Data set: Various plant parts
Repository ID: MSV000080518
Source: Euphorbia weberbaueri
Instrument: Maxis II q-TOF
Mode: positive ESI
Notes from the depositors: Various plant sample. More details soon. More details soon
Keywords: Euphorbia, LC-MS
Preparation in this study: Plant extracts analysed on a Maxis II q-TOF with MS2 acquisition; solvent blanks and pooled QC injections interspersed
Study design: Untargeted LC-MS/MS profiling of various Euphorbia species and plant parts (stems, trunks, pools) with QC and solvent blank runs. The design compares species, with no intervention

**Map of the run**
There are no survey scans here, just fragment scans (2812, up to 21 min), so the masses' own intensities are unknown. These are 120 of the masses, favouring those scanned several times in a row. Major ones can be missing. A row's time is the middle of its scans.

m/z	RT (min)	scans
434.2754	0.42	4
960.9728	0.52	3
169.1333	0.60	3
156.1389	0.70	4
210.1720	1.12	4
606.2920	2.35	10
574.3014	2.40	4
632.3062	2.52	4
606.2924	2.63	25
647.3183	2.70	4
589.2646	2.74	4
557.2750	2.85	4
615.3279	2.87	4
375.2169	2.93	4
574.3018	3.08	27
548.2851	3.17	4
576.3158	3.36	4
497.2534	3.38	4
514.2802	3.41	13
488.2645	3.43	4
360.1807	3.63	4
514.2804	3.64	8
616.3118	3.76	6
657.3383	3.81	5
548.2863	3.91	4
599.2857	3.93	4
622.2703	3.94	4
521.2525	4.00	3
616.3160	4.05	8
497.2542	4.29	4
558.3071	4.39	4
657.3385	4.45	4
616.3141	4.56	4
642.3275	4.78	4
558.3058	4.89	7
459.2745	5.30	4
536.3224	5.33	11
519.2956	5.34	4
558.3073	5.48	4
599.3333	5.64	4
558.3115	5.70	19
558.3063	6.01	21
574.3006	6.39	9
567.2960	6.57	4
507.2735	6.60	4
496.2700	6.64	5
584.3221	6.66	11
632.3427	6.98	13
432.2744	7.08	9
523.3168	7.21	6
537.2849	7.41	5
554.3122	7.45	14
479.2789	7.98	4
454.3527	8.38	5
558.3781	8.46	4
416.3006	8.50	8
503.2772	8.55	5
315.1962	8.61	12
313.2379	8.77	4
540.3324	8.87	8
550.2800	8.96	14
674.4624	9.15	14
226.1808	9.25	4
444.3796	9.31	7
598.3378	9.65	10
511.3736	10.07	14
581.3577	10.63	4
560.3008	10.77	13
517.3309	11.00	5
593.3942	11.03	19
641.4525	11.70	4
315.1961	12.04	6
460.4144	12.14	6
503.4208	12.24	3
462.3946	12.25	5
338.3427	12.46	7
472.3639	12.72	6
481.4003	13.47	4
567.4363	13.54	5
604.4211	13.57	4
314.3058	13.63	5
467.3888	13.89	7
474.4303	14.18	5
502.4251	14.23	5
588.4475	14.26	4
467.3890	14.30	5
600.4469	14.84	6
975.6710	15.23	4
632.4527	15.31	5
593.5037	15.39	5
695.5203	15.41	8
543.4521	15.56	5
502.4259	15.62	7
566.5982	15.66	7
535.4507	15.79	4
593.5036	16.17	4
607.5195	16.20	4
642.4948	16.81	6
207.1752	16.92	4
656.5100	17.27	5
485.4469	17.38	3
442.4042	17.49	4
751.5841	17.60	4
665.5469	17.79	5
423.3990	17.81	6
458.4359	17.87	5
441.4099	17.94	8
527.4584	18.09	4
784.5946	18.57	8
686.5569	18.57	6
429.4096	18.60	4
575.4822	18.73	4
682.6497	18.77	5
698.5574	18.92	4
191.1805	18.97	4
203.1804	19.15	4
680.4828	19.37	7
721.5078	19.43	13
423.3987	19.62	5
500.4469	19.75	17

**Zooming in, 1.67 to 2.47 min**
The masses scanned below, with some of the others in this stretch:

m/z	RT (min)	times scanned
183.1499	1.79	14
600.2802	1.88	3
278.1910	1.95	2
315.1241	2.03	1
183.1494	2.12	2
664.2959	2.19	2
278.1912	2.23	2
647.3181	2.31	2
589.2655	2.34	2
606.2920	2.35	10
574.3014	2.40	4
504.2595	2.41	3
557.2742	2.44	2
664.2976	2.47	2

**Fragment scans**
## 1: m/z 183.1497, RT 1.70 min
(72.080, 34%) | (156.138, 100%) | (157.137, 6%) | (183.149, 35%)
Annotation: Likely formula C10H18N2O ([M+H]+, ion C10H19N2O+).
Peak assignments:
72.080 = C4H10N+
156.138 = C9H18NO+
183.149 = C10H19N2O+ precursor

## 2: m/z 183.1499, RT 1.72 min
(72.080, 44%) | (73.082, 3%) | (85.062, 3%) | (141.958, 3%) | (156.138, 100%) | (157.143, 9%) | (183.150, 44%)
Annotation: Likely formula C10H18N2O ([M+H]+, ion C10H19N2O+).
Peak assignments:
72.080 = C4H10N+
156.138 = C9H18NO+
183.150 = C10H19N2O+ precursor

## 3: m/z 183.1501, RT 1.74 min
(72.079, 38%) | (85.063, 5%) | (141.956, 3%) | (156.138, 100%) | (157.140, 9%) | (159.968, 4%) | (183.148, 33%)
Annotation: Likely formula C10H18N2O ([M+H]+, ion C10H19N2O+).
Peak assignments:
72.079 = C4H10N+
85.063 = C5H9O+
156.138 = C9H18NO+
183.148 = C10H19N2O+ precursor

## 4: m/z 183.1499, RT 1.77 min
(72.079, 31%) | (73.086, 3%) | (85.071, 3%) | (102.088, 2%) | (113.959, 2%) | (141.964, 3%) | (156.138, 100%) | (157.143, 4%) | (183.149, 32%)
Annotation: Likely formula C10H18N2O ([M+H]+, ion C10H19N2O+). A better scan would help confirm this.
Ranked candidates:
7% N-(1-cyano-2-methylpropyl)-3-methylbutanamide, CC(C)CC(=O)NC(C#N)C(C)C as [M+H]+
4% Valrocemide, CCCC(CCC)C(=O)NCC(N)=O as [M+H-H2O]+
3% N-(1-cyano-2-methylpropyl)-2,2-dimethylpropanamide, CC(C)C(C#N)NC(=O)C(C)(C)C as [M+H]+
86% none of these
Peak assignments:
72.079 = C4H10N+
156.138 = C9H18NO+
183.149 = C10H19N2O+ precursor

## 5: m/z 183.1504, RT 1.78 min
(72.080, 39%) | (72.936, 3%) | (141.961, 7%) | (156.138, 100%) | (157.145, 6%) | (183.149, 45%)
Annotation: Likely formula C10H18N2O ([M+H]+, ion C10H19N2O+).
Peak assignments:
72.080 = C4H10N+
156.138 = C9H18NO+
183.149 = C10H19N2O+ precursor

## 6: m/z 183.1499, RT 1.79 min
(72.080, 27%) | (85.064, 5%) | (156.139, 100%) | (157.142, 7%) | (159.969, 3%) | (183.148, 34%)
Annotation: Likely formula C10H18N2O ([M+H]+, ion C10H19N2O+).
Peak assignments:
72.080 = C4H10N+
85.064 = C5H9O+
156.139 = C9H18NO+
183.148 = C10H19N2O+ precursor

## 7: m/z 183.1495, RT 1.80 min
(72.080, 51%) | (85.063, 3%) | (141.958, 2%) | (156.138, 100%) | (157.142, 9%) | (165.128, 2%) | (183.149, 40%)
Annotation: Likely formula C10H18N2O ([M+H]+, ion C10H19N2O+).
Peak assignments:
72.080 = C4H10N+
156.138 = C9H18NO+
183.149 = C10H19N2O+ precursor

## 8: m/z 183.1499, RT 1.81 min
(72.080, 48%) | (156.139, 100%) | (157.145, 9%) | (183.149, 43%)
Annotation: Likely formula C10H18N2O ([M+H]+, ion C10H19N2O+).
Peak assignments:
72.080 = C4H10N+
156.139 = C9H18NO+
183.149 = C10H19N2O+ precursor

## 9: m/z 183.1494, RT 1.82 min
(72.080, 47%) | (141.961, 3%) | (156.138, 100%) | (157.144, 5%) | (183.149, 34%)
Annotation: Likely formula C10H18N2O ([M+H]+, ion C10H19N2O+).
Ranked candidates:
8% N-(1-cyano-2-methylpropyl)-3-methylbutanamide, CC(C)CC(=O)NC(C#N)C(C)C as [M+H]+
4% Valrocemide, CCCC(CCC)C(=O)NCC(N)=O as [M+H-H2O]+
4% N-(1-cyano-2-methylpropyl)-2,2-dimethylpropanamide, CC(C)C(C#N)NC(=O)C(C)(C)C as [M+H]+
84% none of these
Peak assignments:
72.080 = C4H10N+
156.138 = C9H18NO+
183.149 = C10H19N2O+ precursor

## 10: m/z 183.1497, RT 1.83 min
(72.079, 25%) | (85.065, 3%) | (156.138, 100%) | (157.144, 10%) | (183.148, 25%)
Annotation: Likely formula C10H18N2O ([M+H]+, ion C10H19N2O+).
Peak assignments:
72.079 = C4H10N+
156.138 = C9H18NO+
183.148 = C10H19N2O+ precursor

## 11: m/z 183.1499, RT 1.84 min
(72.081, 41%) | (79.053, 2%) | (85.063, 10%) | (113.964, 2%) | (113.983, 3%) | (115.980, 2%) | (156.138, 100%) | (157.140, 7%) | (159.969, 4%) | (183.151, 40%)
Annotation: Likely formula C10H18N2O ([M+H]+, ion C10H19N2O+).
Peak assignments:
72.081 = C4H10N+
85.063 = C5H9O+
156.138 = C9H18NO+
183.151 = C10H19N2O+ precursor

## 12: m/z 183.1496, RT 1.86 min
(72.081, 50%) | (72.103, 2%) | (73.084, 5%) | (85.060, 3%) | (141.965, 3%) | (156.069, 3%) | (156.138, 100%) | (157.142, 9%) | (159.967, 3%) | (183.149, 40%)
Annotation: Likely formula C10H18N2O ([M+H]+, ion C10H19N2O+). A better scan would help confirm this.
Ranked candidates:
7% N-(1-cyano-2-methylpropyl)-3-methylbutanamide, CC(C)CC(=O)NC(C#N)C(C)C as [M+H]+
4% Valrocemide, CCCC(CCC)C(=O)NCC(N)=O as [M+H-H2O]+
3% N-(1-cyano-2-methylpropyl)-2,2-dimethylpropanamide, CC(C)C(C#N)NC(=O)C(C)(C)C as [M+H]+
86% none of these
Peak assignments:
72.081 = C4H10N+
156.138 = C9H18NO+
183.149 = C10H19N2O+ precursor

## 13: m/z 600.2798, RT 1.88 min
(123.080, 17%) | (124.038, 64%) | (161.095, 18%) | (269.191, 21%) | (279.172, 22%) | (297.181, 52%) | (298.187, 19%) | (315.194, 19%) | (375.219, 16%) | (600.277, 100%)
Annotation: Tentative composition C32H42NO10+. This ion alone may not settle the call.
Peak assignments:
123.080 = C8H11O+
124.038 = C6H6NO2+
161.095 = C11H13O+
269.191 = C19H25O+
279.172 = C20H23O+
297.181 = C20H25O2+
315.194 = C20H27O3+
600.277 = C32H42NO10+ precursor

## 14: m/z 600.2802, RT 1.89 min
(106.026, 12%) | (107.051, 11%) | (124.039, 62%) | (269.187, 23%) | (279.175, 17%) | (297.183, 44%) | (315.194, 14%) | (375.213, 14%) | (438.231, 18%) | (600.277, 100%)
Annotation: Tentative composition C32H42NO10+.
Peak assignments:
124.039 = C6H6NO2+
269.187 = C19H25O+
279.175 = C20H23O+
297.183 = C20H25O2+
315.194 = C20H27O3+
600.277 = C32H42NO10+ precursor

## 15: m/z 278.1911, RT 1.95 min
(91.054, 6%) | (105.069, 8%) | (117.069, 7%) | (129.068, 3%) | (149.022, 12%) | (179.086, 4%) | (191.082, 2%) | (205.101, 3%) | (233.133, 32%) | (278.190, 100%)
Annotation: Tentative composition C20H24N+. A better scan would help confirm this.
Peak assignments:
91.054 = C7H7+
105.069 = C8H9+
117.069 = C9H9+
179.086 = C14H11+
205.101 = C16H13+
233.133 = C18H17+
278.190 = C20H24N+ precursor

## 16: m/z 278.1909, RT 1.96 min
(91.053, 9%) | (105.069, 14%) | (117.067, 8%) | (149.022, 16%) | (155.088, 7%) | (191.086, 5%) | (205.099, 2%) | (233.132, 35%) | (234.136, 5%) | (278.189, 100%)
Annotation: Tentative composition C20H24N+. A better scan would help confirm this.
Peak assignments:
91.053 = C7H7+
105.069 = C8H9+
191.086 = C15H11+
205.099 = C16H13+
233.132 = C18H17+
278.189 = C20H24N+ precursor

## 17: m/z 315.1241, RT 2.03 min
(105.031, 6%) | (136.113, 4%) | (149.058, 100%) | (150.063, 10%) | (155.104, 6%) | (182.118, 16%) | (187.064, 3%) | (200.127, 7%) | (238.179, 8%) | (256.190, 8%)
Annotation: [M+H]+ of C18H18O5, probably Diethylene glycol dibenzoate, O=C(OCCOCCOC(=O)c1ccccc1)c1ccccc1.
Ranked candidates for C18H18O5 [M+H]+:
81% Diethylene glycol dibenzoate, O=C(OCCOCCOC(=O)c1ccccc1)c1ccccc1
19% none of these
Peak assignments:
149.058 = C9H9O2+

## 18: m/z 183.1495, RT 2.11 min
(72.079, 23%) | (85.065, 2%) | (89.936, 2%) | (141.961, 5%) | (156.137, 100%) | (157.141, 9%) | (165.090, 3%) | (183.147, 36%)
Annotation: Likely formula C10H18N2O ([M+H]+, ion C10H19N2O+). A better scan would help confirm this.
Ranked candidates:
7% N-(1-cyano-2-methylpropyl)-3-methylbutanamide, CC(C)CC(=O)NC(C#N)C(C)C as [M+H]+
4% Valrocemide, CCCC(CCC)C(=O)NCC(N)=O as [M+H-H2O]+
3% N-(1-cyano-2-methylpropyl)-2,2-dimethylpropanamide, CC(C)C(C#N)NC(=O)C(C)(C)C as [M+H]+
86% none of these
Peak assignments:
72.079 = C4H10N+
156.137 = C9H18NO+
183.147 = C10H19N2O+ precursor

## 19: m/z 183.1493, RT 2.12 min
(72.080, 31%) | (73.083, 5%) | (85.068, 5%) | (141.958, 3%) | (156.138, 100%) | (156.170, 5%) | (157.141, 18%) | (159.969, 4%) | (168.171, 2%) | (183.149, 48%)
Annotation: Likely formula C10H18N2O ([M+H]+, ion C10H19N2O+).
Ranked candidates:
8% N-(1-cyano-2-methylpropyl)-3-methylbutanamide, CC(C)CC(=O)NC(C#N)C(C)C as [M+H]+
4% Valrocemide, CCCC(CCC)C(=O)NCC(N)=O as [M+H-H2O]+
4% N-(1-cyano-2-methylpropyl)-2,2-dimethylpropanamide, CC(C)C(C#N)NC(=O)C(C)(C)C as [M+H]+
84% none of these
Peak assignments:
72.080 = C4H10N+
156.138 = C9H18NO+
183.149 = C10H19N2O+ precursor

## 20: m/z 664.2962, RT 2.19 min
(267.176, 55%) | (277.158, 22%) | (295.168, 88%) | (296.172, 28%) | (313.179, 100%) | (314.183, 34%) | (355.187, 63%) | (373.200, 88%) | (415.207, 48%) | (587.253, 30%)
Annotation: Ion formula C33H46NO13+; adduct and structure open.
Peak assignments:
267.176 = C19H23O+
277.158 = C20H21O+
295.168 = C20H23O2+
313.179 = C20H25O3+
355.187 = C22H27O4+
373.200 = C22H29O5+
415.207 = C24H31O6+
587.253 = C31H39O11+

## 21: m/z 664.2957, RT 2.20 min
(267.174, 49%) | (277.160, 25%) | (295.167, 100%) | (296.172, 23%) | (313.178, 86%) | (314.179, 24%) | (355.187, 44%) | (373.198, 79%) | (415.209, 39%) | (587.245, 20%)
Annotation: Likely formula C33H42O13 ([M+NH4]+, ion C33H46NO13+).
Peak assignments:
267.174 = C19H23O+
277.160 = C20H21O+
295.167 = C20H23O2+
313.178 = C20H25O3+
355.187 = C22H27O4+
373.198 = C22H29O5+
415.209 = C24H31O6+
587.245 = C31H39O11+

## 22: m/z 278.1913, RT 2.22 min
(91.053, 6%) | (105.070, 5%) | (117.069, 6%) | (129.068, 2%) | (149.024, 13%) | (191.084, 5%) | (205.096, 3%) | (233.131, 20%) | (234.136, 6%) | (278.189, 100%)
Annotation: Tentative composition C20H24N+. A better scan would help confirm this.
Peak assignments:
91.053 = C7H7+
105.070 = C8H9+
117.069 = C9H9+
191.084 = C15H11+
233.131 = C18H17+
278.189 = C20H24N+ precursor

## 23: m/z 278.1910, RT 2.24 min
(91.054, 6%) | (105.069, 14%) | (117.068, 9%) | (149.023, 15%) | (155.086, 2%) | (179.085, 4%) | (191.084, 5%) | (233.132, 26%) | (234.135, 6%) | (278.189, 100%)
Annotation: Tentative composition C20H24N+. A better scan would help confirm this.
Peak assignments:
91.054 = C7H7+
105.069 = C8H9+
117.068 = C9H9+
155.086 = C12H11+
179.085 = C14H11+
191.084 = C15H11+
233.132 = C18H17+
278.189 = C20H24N+ precursor

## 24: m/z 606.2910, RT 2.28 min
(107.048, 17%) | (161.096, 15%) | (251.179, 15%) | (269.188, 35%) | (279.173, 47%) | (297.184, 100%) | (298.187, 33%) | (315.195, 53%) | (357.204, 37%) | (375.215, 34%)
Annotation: Tentative composition C31H44NO11+. This ion alone may not settle the call.
Peak assignments:
107.048 = C7H7O+
161.096 = C11H13O+
251.179 = C19H23+
269.188 = C19H25O+
279.173 = C20H23O+
297.184 = C20H25O2+
315.195 = C20H27O3+
357.204 = C22H29O4+
375.215 = C22H31O5+

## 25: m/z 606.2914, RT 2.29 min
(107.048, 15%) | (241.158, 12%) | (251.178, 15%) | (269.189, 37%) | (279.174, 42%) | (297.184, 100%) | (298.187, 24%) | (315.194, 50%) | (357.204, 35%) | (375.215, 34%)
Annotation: Formula candidates: C31H44NO11+, score 0.15.

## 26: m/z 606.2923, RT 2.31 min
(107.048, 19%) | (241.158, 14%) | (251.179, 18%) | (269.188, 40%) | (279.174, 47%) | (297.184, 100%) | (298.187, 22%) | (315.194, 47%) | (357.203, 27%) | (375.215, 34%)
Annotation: Formula candidates: C31H44NO11+, score 0.11.

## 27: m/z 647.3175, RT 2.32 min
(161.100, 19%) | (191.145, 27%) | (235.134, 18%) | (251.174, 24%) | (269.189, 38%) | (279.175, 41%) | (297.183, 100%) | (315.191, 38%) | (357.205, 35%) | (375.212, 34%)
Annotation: Formula candidates: C36H48NaO9+, score 0.09.

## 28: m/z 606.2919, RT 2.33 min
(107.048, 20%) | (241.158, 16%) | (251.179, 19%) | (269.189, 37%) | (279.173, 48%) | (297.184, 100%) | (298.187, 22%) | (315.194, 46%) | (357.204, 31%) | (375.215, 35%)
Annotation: Formula candidates: C31H44NO11+, score 0.13.

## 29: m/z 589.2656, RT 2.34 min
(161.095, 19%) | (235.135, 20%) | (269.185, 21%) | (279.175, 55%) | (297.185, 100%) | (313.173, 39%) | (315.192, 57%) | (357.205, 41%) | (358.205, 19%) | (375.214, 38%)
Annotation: Tentative composition C31H41O11+. A better scan would help confirm this.
Peak assignments:
161.095 = C11H13O+
235.135 = C14H19O3+
279.175 = C20H23O+
297.185 = C20H25O2+
315.192 = C20H27O3+
357.205 = C22H29O4+

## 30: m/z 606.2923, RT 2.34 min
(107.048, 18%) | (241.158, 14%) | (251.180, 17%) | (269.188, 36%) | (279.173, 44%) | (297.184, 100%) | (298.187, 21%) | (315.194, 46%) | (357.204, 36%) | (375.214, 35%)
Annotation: Formula candidates: C31H44NO11+, score 0.13.

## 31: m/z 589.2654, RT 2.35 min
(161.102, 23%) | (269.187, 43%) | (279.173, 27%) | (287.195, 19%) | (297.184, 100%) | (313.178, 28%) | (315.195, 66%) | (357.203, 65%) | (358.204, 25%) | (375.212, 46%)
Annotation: Tentative composition C31H41O11+.
Peak assignments:
269.187 = C19H25O+
279.173 = C20H23O+
297.184 = C20H25O2+
313.178 = C20H25O3+
315.195 = C20H27O3+
357.203 = C22H29O4+

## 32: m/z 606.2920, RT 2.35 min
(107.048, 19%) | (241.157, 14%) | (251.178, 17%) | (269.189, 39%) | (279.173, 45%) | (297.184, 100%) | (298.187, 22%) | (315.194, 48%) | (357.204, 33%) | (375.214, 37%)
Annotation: Formula candidates: C31H44NO11+, score 0.14.

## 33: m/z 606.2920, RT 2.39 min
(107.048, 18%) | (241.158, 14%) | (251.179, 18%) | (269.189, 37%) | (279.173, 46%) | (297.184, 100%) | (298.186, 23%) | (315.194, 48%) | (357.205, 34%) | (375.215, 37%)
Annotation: Formula candidates: C31H44NO11+, score 0.14.

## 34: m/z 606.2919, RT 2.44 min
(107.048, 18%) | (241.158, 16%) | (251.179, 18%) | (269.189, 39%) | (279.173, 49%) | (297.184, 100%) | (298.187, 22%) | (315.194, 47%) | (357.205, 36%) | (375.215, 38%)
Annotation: Formula candidates: C31H44NO11+, score 0.13.

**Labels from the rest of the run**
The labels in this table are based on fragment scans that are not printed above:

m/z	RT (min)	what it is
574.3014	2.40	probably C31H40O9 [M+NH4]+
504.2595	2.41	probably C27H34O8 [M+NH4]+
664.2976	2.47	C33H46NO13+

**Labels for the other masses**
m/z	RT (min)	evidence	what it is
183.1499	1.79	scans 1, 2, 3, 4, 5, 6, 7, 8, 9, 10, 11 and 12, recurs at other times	probably C10H18N2O [M+H]+ (perhaps background, or a peak's tail)
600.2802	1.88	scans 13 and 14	tentatively C32H42NO10+
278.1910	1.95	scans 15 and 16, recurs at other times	tentatively C20H24N+ (perhaps background, or a peak's tail)
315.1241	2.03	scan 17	likely Diethylene glycol dibenzoate, C18H18O5 [M+H]+, usually a lab contaminant
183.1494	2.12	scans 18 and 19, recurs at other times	probably C10H18N2O [M+H]+ (perhaps background, or a peak's tail)
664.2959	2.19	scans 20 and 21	probably C33H42O13 [M+NH4]+
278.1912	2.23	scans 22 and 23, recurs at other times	tentatively C20H24N+ (perhaps background, or a peak's tail)
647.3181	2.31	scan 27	unlabelled
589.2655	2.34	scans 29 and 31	tentatively C31H41O11+
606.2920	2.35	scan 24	tentatively C31H44NO11+
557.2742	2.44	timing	probably [M+H]+ of the molecule that gives 574.3014 (C31H40O9)

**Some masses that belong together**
- At 2.40 min, 2 masses probably come from one molecule, C31H40O9: 574.3014 [M+NH4]+ and 557.2742 [M+H]+.